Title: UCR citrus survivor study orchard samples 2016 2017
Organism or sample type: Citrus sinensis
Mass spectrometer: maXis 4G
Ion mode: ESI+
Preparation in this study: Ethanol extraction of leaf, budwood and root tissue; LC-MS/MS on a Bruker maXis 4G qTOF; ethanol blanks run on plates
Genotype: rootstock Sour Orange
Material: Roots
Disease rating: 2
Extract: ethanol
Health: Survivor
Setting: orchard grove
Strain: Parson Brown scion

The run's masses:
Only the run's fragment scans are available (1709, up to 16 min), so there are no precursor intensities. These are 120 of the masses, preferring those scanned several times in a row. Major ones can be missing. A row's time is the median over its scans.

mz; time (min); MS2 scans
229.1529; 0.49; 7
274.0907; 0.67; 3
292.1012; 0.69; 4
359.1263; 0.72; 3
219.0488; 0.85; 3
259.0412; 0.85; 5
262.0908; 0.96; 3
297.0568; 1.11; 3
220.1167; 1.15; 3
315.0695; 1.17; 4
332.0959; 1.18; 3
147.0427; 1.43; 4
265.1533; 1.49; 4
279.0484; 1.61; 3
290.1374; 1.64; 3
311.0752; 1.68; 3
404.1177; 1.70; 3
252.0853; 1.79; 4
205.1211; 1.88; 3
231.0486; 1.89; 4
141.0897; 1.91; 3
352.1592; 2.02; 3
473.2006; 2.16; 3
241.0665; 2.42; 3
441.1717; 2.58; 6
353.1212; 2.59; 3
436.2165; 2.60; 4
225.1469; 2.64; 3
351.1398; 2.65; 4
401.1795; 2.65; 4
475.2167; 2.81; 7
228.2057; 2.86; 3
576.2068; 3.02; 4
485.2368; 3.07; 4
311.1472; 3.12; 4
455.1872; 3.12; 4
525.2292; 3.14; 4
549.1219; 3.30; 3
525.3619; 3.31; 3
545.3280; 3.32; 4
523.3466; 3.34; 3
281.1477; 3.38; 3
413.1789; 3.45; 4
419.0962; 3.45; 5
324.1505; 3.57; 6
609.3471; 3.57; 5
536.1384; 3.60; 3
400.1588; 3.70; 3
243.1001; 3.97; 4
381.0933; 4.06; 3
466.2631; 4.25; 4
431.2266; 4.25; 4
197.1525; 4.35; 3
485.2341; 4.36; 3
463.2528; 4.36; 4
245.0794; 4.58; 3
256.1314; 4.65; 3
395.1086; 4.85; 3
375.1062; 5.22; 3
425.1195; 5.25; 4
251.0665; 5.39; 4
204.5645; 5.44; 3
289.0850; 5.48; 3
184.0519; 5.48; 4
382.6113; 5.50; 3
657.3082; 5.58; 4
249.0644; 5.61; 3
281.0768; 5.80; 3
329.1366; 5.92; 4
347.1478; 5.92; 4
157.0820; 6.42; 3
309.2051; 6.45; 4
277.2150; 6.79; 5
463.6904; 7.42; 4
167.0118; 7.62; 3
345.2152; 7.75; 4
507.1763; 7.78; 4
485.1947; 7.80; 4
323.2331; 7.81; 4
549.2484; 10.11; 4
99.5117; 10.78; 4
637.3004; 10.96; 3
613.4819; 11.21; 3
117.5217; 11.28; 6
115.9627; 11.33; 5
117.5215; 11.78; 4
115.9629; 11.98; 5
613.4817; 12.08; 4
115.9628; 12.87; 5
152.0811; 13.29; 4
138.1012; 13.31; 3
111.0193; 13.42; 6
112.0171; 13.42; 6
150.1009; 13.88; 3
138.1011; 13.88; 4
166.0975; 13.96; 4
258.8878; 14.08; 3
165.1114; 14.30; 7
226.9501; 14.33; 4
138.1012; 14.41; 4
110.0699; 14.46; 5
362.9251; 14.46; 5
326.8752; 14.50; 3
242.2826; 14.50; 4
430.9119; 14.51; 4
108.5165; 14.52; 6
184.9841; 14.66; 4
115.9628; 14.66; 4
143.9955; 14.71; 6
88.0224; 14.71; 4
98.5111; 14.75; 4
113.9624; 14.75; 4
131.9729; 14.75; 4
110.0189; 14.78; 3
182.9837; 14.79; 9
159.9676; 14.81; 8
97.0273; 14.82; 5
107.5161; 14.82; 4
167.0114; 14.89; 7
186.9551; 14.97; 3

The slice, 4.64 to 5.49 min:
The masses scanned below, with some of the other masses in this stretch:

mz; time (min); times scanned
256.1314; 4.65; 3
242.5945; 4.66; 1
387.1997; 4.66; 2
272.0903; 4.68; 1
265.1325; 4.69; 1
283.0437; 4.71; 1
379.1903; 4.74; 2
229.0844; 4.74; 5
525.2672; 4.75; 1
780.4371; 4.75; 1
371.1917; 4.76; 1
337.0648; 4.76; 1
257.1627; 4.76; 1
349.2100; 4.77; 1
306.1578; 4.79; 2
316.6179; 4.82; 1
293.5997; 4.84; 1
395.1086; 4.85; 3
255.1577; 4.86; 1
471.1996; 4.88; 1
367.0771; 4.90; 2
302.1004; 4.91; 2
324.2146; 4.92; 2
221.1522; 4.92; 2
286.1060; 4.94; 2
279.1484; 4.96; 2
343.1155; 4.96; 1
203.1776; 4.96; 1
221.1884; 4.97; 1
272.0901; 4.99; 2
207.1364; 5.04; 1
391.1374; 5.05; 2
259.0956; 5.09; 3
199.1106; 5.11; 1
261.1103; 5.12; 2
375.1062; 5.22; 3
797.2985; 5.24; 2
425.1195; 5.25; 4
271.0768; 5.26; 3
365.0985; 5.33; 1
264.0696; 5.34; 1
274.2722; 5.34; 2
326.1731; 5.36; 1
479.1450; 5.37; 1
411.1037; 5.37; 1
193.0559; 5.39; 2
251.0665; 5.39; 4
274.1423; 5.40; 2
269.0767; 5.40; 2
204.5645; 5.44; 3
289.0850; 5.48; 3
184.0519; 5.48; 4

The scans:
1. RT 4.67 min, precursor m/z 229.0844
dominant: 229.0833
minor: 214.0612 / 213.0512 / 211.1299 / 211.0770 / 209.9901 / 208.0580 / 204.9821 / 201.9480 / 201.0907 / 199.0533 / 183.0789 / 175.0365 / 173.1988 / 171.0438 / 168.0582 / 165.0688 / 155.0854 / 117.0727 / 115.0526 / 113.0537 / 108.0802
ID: Ion formula C14H13O3+; adduct and structure open.

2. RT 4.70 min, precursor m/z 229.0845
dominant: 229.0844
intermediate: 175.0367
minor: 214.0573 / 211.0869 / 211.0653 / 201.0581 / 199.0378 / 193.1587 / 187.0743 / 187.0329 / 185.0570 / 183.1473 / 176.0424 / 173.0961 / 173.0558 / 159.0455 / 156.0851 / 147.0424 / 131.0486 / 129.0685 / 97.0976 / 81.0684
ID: C14H13O3+; most likely C14H12O3 as [M+H]+. No structure assigned. This scan alone may not settle the call. Estimated probability 0.91.
Chance of each structure for C14H12O3 [M+H]+: Seselin, CC1(C)C=Cc2c(ccc3ccc(=O)oc23)O1 17% | Xanthyletin, CC1(C)C=Cc2cc3ccc(=O)oc3cc2O1 10% | not listed 73%
Annotated peaks: 81.0684 = C6H9+ (C8H4O3 lost) | 129.0685 = C10H9+ (C4H4O3 lost) | 131.0486 = C9H7O+ (C5H6O2 lost) | 147.0424 = C9H7O2+ (C5H6O lost) | 175.0367 = C10H7O3+ (C4H6 lost) | 187.0743 = C12H11O2+ (C2H2O lost) | 199.0378 = C12H7O3+ (C2H6 lost) | 229.0844 = precursor

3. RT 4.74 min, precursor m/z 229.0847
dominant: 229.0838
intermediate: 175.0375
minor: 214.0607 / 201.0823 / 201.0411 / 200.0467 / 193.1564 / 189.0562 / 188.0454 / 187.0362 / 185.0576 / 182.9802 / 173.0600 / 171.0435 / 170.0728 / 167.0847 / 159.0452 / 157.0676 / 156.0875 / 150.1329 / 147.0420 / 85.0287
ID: C14H13O3+; most likely C14H12O3 as [M+H]+. No structure assigned. Estimated probability 0.71.
Chance of each structure: angenomalin, C=C(C)C1Cc2c(ccc3ccc(=O)oc23)O1 as [M+H]+ 7% | Marmesin, CC(C)(O)C1Cc2cc3ccc(=O)oc3cc2O1 as [M+H-H2O]+ 4% | not listed 89%
Annotated peaks: 85.0287 = C4H5O2+ (C10H8O lost) | 147.0420 = C9H7O2+ (C5H6O lost) | 167.0847 = C13H11+ (CH2O3 lost) | 171.0435 = C11H7O2+ (C3H6O lost) | 175.0375 = C10H7O3+ (C4H6 lost) | 185.0576 = C12H9O2+ (C2H4O lost) | 214.0607 = C13H10O3+• | 229.0838 = precursor

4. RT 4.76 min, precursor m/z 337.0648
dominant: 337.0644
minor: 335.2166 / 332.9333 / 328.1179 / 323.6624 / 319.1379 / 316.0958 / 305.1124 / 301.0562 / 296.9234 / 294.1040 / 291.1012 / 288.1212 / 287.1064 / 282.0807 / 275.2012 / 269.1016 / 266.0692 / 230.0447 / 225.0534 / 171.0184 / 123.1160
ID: Ion formula probably C17H14NaO6+. Another ion of the same compound would help confirm this.

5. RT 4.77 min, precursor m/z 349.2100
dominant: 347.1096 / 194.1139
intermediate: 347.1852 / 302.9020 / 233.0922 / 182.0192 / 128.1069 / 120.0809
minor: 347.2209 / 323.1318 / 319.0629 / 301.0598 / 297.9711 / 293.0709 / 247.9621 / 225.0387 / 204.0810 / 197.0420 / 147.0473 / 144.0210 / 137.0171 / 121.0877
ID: Ion formula probably C19H29N2O4+. Some main peaks are unassigned, so the spectrum may be mixed.

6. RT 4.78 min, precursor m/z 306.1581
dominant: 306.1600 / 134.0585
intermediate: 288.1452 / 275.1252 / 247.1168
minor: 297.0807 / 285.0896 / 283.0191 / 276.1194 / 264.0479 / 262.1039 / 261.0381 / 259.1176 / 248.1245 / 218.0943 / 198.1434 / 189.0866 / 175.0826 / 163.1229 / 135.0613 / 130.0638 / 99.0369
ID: Formula candidates: C19H20N3O+ 0.50. Fragments with one fitting formula: 130.0638 C9H8N+.

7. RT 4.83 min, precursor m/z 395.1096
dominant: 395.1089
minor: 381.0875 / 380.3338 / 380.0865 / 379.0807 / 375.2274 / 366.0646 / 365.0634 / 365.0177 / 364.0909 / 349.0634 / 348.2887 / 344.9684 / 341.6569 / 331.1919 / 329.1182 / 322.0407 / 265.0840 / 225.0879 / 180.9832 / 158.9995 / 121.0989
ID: Ion formula probably C22H19O7+. Estimated probability 0.60.
Chance of each structure for C22H18O7 [M+H]+: COc1cc2oc3oc4cc5c(c(OC)c4c(=O)c3c2cc1O)C=CC(C)(C)O5 7% | COC1=CC(=O)C(c2coc3cc4c(c(OC)c3c2=O)C=CC(C)(C)O4)=CC1=O 3% | not listed 90%
Annotated peaks: 265.0840 = C17H13O3+ (C5H6O4 lost) | 365.0634 = C20H13O7+ (C2H6 lost) | 380.0865 = C21H16O7+• | 395.1089 = precursor

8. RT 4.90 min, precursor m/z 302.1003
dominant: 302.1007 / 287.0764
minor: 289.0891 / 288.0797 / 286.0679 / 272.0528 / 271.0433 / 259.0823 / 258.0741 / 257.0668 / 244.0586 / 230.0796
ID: C16H16NO5+; most likely C16H15NO5 as [M+H]+. No structure assigned. Estimated probability 0.99.
Chance of each structure for C16H15NO5 [M+H]+: Citpressine I, COc1cc(O)c2c(=O)c3ccc(O)c(OC)c3n(C)c2c1 32% | grandisine I, COc1cc(O)c2c(=O)c3ccc(OC)c(O)c3n(C)c2c1 9% | not listed 59%
Annotated peaks: 244.0586 = C13H10NO4+ (C3H6O lost) | 258.0741 = C14H12NO4+ (C2H4O lost) | 272.0528 = C14H10NO5+ (C2H6 lost) | 286.0679 = C15H12NO5+ (CH4 lost) | 287.0764 = C15H13NO5+• | 302.1007 = precursor

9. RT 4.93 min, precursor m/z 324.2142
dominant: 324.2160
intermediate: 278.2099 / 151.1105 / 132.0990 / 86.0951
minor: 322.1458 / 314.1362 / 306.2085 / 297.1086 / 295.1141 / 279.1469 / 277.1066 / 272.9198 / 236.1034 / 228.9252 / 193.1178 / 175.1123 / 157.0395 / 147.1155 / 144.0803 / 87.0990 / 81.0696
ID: Tentatively JA-L-Ile, CCC=CCC1C(=O)CCC1CC(=O)NC(C(=O)O)C(C)CC or a related isomer (C18H29NO4, [M+H]+).

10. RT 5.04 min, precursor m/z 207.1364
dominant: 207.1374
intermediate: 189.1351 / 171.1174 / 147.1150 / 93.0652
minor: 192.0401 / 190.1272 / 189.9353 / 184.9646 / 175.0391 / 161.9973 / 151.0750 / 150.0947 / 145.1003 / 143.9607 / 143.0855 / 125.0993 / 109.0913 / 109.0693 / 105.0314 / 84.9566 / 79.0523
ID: Ion formula probably C13H19O2+.

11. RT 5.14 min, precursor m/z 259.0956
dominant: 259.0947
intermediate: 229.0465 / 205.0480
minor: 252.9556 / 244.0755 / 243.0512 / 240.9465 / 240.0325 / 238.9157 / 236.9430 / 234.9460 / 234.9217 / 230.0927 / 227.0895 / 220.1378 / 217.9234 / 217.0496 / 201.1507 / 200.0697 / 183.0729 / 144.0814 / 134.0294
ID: Ion formula probably C15H15O4+.

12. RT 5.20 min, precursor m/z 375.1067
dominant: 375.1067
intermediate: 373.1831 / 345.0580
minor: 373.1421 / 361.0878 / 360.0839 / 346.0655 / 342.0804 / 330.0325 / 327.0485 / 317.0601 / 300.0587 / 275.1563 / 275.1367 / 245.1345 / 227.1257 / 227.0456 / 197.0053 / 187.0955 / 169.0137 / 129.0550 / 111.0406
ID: Ion formula probably C19H19O8+. This scan alone may not settle the call.

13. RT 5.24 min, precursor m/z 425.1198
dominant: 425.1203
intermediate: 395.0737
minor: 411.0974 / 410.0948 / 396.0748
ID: Formula candidates: C23H21O8+ 0.47; C23H26BrN2O+ 0.18.

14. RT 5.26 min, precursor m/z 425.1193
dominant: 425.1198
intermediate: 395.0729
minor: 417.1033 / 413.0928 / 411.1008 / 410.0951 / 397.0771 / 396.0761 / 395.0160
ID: Ion formula C21H22NaO8+; adduct and structure open. This scan alone may not settle the call.

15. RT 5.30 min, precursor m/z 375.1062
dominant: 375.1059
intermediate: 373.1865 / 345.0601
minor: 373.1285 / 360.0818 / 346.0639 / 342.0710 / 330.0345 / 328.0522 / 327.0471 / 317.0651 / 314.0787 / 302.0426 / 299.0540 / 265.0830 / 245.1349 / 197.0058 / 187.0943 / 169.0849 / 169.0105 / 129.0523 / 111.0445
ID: Ion formula C19H19O8+; adduct and structure open. This scan alone may not settle the call.

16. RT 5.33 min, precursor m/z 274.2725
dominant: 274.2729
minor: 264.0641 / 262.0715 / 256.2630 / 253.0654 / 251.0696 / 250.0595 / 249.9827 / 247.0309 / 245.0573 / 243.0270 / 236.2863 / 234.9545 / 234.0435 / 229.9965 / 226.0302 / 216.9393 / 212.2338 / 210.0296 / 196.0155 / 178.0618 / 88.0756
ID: Ion formula probably C16H36NO2+.

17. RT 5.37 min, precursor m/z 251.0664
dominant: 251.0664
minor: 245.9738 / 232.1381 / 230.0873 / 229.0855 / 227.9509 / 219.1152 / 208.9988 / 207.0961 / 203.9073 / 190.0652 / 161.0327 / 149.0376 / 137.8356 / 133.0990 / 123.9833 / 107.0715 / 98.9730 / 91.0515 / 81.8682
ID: Ion formula probably C14H12NaO3+. This scan alone may not settle the call.

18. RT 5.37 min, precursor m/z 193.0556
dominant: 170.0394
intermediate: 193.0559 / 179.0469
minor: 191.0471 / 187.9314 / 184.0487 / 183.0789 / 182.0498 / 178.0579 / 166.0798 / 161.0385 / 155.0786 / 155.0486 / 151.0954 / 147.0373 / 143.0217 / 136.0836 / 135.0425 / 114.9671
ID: Probably not a sample metabolite as such: calcium adduct ion, CaC6H17O2S+. Estimated probability 0.65.

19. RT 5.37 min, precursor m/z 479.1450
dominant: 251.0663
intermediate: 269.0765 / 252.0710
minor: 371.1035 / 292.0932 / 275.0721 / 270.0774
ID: Ion formula C28H24NaO6+; adduct and structure open. Estimated probability 0.99. Likely class: Coumarins and derivatives.
Annotated peaks: 251.0663 = C14H12NaO3+ | 269.0765 = C14H14NaO4+ | 371.1035 = C27H15O2+

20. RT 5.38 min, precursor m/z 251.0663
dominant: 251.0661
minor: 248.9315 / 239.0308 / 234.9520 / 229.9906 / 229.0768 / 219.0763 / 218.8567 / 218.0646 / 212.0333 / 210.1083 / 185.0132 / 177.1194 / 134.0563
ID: Ion formula probably C14H12NaO3+. This scan alone may not settle the call.

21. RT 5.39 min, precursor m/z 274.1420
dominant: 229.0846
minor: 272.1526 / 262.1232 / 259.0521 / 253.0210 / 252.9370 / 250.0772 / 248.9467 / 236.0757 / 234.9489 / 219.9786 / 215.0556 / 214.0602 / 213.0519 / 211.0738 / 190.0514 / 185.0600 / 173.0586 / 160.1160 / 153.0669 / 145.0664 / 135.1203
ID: Ion formula C16H20NO3+; adduct and structure open. Estimated probability 0.92.
Annotated peaks: 173.0586 = C11H9O2+ (C5H11NO lost) | 211.0738 = C14H11O2+ | 229.0846 = C14H13O3+ (C2H7N lost)

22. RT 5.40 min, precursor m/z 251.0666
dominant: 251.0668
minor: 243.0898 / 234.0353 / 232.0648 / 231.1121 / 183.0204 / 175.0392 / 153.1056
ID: Ion formula probably C14H12NaO3+. This scan alone may not settle the call.

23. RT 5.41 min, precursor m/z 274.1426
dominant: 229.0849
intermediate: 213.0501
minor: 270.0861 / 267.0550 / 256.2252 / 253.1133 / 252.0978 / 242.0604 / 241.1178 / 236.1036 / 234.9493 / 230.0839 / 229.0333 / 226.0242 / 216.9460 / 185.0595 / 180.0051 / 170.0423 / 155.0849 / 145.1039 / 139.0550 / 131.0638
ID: Ion formula probably C16H20NO3+. Estimated probability 0.82.
Annotated peaks: 155.0849 = C12H11+ (C4H9NO3 lost) | 229.0849 = C14H13O3+ (C2H7N lost)

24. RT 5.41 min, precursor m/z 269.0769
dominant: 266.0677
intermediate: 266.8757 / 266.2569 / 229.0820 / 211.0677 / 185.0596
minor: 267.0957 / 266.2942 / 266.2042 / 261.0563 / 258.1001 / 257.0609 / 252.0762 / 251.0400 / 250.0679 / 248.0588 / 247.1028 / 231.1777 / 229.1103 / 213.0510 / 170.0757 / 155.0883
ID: Ion formula C14H14NaO4+; adduct and structure open. This scan alone may not settle the call. Some main peaks are unassigned, so the spectrum may be mixed.

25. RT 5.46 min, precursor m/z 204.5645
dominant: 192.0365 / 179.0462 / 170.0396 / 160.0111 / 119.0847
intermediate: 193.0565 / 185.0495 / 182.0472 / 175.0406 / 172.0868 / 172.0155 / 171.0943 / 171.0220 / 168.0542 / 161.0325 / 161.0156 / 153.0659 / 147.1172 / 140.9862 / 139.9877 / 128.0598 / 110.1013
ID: Not annotated.

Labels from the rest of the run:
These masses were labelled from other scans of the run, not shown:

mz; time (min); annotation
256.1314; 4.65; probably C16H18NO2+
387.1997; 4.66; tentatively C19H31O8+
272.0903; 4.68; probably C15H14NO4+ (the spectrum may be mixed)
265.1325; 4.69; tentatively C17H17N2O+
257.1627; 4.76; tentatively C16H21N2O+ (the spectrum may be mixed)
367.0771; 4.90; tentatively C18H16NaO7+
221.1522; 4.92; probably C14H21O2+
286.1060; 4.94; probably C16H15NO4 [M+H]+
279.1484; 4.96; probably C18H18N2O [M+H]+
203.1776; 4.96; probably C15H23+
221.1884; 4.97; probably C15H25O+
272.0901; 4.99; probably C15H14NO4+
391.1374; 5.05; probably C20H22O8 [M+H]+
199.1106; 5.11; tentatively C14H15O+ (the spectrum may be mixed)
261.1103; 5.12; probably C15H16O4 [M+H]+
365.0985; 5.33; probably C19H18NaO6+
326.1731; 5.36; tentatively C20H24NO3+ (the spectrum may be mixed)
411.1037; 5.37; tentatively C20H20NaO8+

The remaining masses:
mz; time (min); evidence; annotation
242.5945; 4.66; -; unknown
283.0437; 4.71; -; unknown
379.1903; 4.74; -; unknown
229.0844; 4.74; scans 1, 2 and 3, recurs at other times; probably C14H12O3 [M+H]+ (perhaps background, or a peak's tail)
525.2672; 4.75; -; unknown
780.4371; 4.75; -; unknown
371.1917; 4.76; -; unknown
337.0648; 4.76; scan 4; tentatively C17H14NaO6+
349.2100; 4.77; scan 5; tentatively C19H29N2O4+ (the spectrum may be mixed)
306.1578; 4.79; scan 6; unknown
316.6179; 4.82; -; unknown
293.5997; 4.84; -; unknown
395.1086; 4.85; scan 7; tentatively C22H19O7+
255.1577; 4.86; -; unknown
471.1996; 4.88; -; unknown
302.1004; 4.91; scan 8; probably C16H15NO5 [M+H]+
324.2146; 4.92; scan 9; tentatively JA-L-Ile or an isomer, C18H29NO4 [M+H]+
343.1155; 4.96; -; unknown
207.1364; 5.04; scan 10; tentatively C13H19O2+
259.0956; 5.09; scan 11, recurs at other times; tentatively C15H15O4+ (perhaps background, or a peak's tail)
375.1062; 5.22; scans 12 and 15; tentatively C19H19O8+
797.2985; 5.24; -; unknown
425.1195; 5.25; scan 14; probably C21H22NaO8+
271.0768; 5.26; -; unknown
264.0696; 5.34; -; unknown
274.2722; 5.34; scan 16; tentatively C16H36NO2+
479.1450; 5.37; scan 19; C28H24NaO6+
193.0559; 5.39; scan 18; probably a calcium adduct ion
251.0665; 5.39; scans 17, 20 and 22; tentatively C14H12NaO3+
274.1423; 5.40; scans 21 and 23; C16H20NO3+
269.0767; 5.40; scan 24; probably C14H14NaO4+ (the spectrum may be mixed)
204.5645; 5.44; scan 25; unknown
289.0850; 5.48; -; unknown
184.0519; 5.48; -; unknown